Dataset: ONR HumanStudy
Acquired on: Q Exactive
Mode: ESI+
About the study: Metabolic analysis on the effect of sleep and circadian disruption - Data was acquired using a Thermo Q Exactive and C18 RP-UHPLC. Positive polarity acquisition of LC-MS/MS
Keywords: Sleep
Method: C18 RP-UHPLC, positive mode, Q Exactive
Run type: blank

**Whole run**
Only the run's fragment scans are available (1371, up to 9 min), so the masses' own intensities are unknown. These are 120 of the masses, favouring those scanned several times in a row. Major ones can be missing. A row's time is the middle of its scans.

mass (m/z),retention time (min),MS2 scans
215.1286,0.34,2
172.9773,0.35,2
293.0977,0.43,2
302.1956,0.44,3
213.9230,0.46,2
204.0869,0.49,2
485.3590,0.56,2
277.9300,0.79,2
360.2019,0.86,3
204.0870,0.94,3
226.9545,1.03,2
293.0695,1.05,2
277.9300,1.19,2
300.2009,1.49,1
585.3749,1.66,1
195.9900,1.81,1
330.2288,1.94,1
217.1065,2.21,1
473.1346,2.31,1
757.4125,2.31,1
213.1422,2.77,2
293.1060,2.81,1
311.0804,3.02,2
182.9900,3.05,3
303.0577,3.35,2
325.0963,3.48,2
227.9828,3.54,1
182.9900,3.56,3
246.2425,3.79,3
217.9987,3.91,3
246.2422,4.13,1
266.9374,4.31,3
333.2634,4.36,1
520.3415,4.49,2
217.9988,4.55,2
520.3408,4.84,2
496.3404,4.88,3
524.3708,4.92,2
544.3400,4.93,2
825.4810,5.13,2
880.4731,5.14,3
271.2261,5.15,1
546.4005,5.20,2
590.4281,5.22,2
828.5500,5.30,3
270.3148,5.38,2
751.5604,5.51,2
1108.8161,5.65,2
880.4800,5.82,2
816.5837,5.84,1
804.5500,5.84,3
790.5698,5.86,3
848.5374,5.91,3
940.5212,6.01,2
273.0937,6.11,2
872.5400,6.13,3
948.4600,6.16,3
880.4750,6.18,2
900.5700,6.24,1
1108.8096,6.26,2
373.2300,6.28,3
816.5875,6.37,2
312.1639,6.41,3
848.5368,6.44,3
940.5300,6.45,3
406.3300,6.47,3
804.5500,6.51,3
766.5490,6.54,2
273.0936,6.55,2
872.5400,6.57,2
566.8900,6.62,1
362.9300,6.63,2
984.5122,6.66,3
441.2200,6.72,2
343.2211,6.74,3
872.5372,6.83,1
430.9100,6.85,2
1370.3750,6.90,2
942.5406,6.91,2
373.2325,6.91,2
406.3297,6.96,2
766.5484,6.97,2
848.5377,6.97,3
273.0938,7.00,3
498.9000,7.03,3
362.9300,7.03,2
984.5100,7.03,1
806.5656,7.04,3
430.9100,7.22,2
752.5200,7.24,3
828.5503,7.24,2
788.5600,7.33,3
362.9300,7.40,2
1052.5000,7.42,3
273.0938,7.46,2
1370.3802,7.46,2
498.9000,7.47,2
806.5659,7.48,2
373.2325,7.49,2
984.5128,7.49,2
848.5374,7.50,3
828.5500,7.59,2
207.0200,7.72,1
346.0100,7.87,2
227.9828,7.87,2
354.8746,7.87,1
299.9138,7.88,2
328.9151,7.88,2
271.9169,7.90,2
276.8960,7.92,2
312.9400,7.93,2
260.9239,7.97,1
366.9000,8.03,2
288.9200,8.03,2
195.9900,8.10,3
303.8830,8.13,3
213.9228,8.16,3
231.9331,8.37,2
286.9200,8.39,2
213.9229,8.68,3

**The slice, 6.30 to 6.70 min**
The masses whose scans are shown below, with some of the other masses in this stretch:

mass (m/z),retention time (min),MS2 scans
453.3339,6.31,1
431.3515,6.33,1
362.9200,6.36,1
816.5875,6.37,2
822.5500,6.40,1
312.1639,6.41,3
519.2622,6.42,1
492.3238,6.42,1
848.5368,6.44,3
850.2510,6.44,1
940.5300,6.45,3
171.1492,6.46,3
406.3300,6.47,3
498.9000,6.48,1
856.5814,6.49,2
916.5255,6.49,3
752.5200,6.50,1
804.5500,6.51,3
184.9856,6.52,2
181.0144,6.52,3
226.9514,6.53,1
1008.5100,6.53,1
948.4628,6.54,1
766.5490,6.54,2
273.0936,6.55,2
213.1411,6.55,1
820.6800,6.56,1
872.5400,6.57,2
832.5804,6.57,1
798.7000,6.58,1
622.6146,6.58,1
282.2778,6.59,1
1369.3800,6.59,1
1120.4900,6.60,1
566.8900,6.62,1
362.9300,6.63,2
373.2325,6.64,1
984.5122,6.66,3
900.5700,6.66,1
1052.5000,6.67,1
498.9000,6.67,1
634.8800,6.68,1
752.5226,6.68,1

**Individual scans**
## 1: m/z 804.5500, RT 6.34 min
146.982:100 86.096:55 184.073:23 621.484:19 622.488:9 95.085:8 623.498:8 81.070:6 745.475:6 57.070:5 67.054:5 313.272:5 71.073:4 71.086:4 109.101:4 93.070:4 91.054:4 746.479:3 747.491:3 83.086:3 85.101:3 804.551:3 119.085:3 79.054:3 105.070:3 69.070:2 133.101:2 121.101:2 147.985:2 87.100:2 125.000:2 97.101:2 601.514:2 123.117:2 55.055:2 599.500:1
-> Likely formula C44H80NO8P ([M+Na]+, ion C44H80NNaO8P+).
Fragment ions: 57.070 C4H9+; 67.054 C5H7+; 71.086 C5H11+; 81.070 C6H9+; 86.096 C5H12N+; 95.085 C7H11+; 146.982 C2H5NaO4P+; 313.272 C19H37O3+; 745.475 C41H71NaO8P+ loss of C3H9N; 804.551 C44H80NNaO8P+ (precursor)

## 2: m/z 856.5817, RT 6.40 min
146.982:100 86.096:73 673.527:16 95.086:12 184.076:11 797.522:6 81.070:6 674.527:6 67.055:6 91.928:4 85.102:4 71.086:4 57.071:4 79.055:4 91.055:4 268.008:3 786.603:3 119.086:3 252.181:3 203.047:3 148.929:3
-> Likely the lipid PC 40:6 (C48H84NO8P, [M+Na]+).
Fragment ions: 67.055 C5H7+; 81.070 C6H9+; 85.102 C6H13+; 86.096 C5H12N+; 95.086 C7H11+; 146.982 C2H5NaO4P+; 184.076 C12H10NO+

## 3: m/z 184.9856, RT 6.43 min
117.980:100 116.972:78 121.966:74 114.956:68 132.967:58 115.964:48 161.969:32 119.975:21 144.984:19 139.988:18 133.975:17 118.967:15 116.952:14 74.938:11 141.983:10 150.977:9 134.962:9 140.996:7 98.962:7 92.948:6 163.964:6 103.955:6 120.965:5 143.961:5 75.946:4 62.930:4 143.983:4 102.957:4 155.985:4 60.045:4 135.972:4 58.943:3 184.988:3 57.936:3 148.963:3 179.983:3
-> Likely inorganic or metal-containing ion.

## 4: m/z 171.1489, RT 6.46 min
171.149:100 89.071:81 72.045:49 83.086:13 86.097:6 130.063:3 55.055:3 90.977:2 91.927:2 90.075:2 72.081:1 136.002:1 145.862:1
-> Likely formula C9H18N2O ([M+H]+, ion C9H19N2O+).
Possible structures for C9H18N2O [M+H]+ (probability): 3-Cyclohexyl-1,1-dimethylurea, CN(C)C(=O)NC1CCCCC1: 28%; none of these: 72%
Fragment ions: 72.045 C3H6NO+ loss of C6H13N; 83.086 C6H11+ loss of C3H8N2O; 86.097 C5H12N+ loss of C4H7NO; 89.071 C3H9N2O+ loss of C6H10; 171.149 C9H19N2O+ (precursor)

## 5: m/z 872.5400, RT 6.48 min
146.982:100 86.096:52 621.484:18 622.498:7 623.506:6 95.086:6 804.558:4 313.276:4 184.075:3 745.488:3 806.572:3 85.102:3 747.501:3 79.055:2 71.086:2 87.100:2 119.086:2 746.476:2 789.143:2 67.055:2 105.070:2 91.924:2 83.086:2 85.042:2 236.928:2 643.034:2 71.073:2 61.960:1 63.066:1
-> Tentative composition C47H80NNaO10P+. Another ion of the same compound would help confirm this.
Fragment ions: 86.096 C5H12N+; 95.086 C7H11+; 146.982 C2H5NaO4P+

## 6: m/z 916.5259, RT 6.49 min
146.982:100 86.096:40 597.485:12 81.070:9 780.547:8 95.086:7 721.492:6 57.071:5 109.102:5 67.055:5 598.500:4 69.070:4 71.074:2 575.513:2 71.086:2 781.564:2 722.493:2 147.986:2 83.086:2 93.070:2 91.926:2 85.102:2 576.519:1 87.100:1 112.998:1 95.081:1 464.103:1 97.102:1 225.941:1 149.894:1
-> No confident formula. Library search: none.

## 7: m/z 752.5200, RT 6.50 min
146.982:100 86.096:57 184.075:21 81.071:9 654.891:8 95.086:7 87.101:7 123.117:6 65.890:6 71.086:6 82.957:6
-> Likely formula C40H76NO8P ([M+Na]+, ion C40H76NNaO8P+). Class: Glycerophospholipids.
Fragment ions: 71.086 C5H11+; 81.071 C6H9+; 86.096 C5H12N+; 95.086 C7H11+; 123.117 C9H15+; 146.982 C2H5NaO4P+; 184.075 C12H10NO+

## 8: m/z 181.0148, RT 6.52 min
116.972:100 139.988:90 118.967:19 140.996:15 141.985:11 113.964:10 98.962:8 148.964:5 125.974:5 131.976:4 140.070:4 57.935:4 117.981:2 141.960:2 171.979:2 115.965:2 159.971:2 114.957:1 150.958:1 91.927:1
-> Likely inorganic or metal-containing ion.

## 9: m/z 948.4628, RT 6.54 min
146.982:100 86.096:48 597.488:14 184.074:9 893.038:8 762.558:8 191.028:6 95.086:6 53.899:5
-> No confident formula. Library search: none.

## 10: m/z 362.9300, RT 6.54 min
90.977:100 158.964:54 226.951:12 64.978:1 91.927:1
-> Likely salt cluster ion.

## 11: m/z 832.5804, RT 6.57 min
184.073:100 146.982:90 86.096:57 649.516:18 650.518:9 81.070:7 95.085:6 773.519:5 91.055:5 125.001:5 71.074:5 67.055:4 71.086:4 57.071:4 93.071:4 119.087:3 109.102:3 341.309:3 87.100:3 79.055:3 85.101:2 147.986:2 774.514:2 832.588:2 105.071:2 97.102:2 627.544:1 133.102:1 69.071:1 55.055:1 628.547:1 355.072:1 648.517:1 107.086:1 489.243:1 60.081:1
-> Tentative composition C46H84NNaO8P+. Class: Glycerophospholipids.
Fragment ions: 57.071 C4H9+; 67.055 C5H7+; 71.086 C5H11+; 81.070 C6H9+; 86.096 C5H12N+; 91.055 C7H7+; 95.085 C7H11+; 146.982 C2H5NaO4P+; 832.588 C46H84NNaO8P+ (precursor)

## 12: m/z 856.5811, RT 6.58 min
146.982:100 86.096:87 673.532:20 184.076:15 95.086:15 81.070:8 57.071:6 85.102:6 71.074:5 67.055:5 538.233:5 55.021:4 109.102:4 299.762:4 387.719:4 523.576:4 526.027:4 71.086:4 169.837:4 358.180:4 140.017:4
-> Tentative composition C48H84NNaO8P+.
Fragment ions: 57.071 C4H9+; 67.055 C5H7+; 71.086 C5H11+; 81.070 C6H9+; 85.102 C6H13+; 86.096 C5H12N+; 95.086 C7H11+; 109.102 C8H13+; 146.982 C2H5NaO4P+; 184.076 C12H10NO+

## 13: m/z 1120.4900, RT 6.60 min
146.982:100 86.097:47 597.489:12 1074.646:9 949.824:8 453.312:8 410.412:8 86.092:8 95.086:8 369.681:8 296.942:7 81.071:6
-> No confident formula. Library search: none.

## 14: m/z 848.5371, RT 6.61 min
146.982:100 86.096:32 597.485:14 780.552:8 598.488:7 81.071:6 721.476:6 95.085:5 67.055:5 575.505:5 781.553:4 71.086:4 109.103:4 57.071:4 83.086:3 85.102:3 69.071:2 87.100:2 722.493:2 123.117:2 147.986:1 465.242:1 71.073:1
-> Tentative composition C45H80NNaO10P+. Another ion of the same compound would help confirm this.
Fragment ions: 67.055 C5H7+; 71.086 C5H11+; 81.071 C6H9+; 86.096 C5H12N+; 95.085 C7H11+; 146.982 C2H5NaO4P+

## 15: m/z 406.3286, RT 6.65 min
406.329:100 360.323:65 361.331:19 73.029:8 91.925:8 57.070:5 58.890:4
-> Tentative composition C25H44NO3+. A better scan would help confirm this.

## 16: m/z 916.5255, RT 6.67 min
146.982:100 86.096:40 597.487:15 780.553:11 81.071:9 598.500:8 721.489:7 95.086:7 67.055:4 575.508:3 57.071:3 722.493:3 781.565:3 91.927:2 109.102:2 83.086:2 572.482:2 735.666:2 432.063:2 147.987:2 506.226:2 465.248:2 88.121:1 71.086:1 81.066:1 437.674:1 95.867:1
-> No confident formula. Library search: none.

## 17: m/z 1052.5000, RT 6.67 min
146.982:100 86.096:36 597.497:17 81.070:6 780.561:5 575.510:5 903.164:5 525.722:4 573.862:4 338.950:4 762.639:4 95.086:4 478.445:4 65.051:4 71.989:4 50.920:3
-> No confident formula. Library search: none.

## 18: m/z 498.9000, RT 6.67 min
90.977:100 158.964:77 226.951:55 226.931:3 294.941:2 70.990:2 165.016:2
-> Likely salt cluster ion.

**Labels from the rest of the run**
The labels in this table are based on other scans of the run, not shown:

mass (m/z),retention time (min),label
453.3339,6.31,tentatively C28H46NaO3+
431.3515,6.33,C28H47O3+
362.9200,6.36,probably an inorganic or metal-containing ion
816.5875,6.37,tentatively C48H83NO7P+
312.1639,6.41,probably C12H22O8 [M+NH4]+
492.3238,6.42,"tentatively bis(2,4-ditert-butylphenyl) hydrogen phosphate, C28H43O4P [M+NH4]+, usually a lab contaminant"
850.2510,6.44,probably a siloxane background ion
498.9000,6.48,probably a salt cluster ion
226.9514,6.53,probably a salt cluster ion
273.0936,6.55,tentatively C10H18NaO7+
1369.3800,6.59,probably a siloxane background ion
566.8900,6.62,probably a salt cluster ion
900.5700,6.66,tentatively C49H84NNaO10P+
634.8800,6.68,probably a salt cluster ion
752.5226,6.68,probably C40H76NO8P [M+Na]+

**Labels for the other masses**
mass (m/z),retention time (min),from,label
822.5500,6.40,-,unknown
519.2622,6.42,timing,"probably [M+2Na-H]+ of the molecule that gives 492.3238 (C28H43O4P), usually a lab contaminant"
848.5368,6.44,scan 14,tentatively C45H80NNaO10P+
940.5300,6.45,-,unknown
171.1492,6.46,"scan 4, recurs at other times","probably C9H18N2O [M+H]+ (perhaps background, or a peak's tail)"
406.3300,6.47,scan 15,tentatively C25H44NO3+
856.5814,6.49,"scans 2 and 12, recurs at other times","likely PC 40:6, C48H84NO8P [M+Na]+ (perhaps background, or a peak's tail)"
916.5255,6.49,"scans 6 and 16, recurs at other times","unknown (perhaps background, or a peak's tail)"
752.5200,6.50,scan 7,probably C40H76NO8P [M+Na]+
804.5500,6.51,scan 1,probably C44H80NO8P [M+Na]+
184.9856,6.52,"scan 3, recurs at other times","probably an inorganic or metal-containing ion (perhaps background, or a peak's tail)"
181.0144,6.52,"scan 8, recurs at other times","probably an inorganic or metal-containing ion (perhaps background, or a peak's tail)"
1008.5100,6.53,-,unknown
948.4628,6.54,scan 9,unknown
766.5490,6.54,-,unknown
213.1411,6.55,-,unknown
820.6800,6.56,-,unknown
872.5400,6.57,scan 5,tentatively C47H80NNaO10P+
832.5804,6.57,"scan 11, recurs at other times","tentatively C46H84NNaO8P+ (perhaps background, or a peak's tail)"
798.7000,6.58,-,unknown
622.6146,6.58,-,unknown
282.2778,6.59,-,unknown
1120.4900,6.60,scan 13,unknown
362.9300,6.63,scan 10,probably a salt cluster ion
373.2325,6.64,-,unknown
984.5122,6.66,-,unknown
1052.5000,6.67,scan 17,unknown
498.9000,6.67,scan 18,probably a salt cluster ion

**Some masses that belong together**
- At 6.42 min, 2 masses probably come from one molecule, tentatively bis(2,4-ditert-butylphenyl) hydrogen phosphate (C28H43O4P), usually a lab contaminant: 492.3238 [M+NH4]+ and 519.2622 [M+2Na-H]+.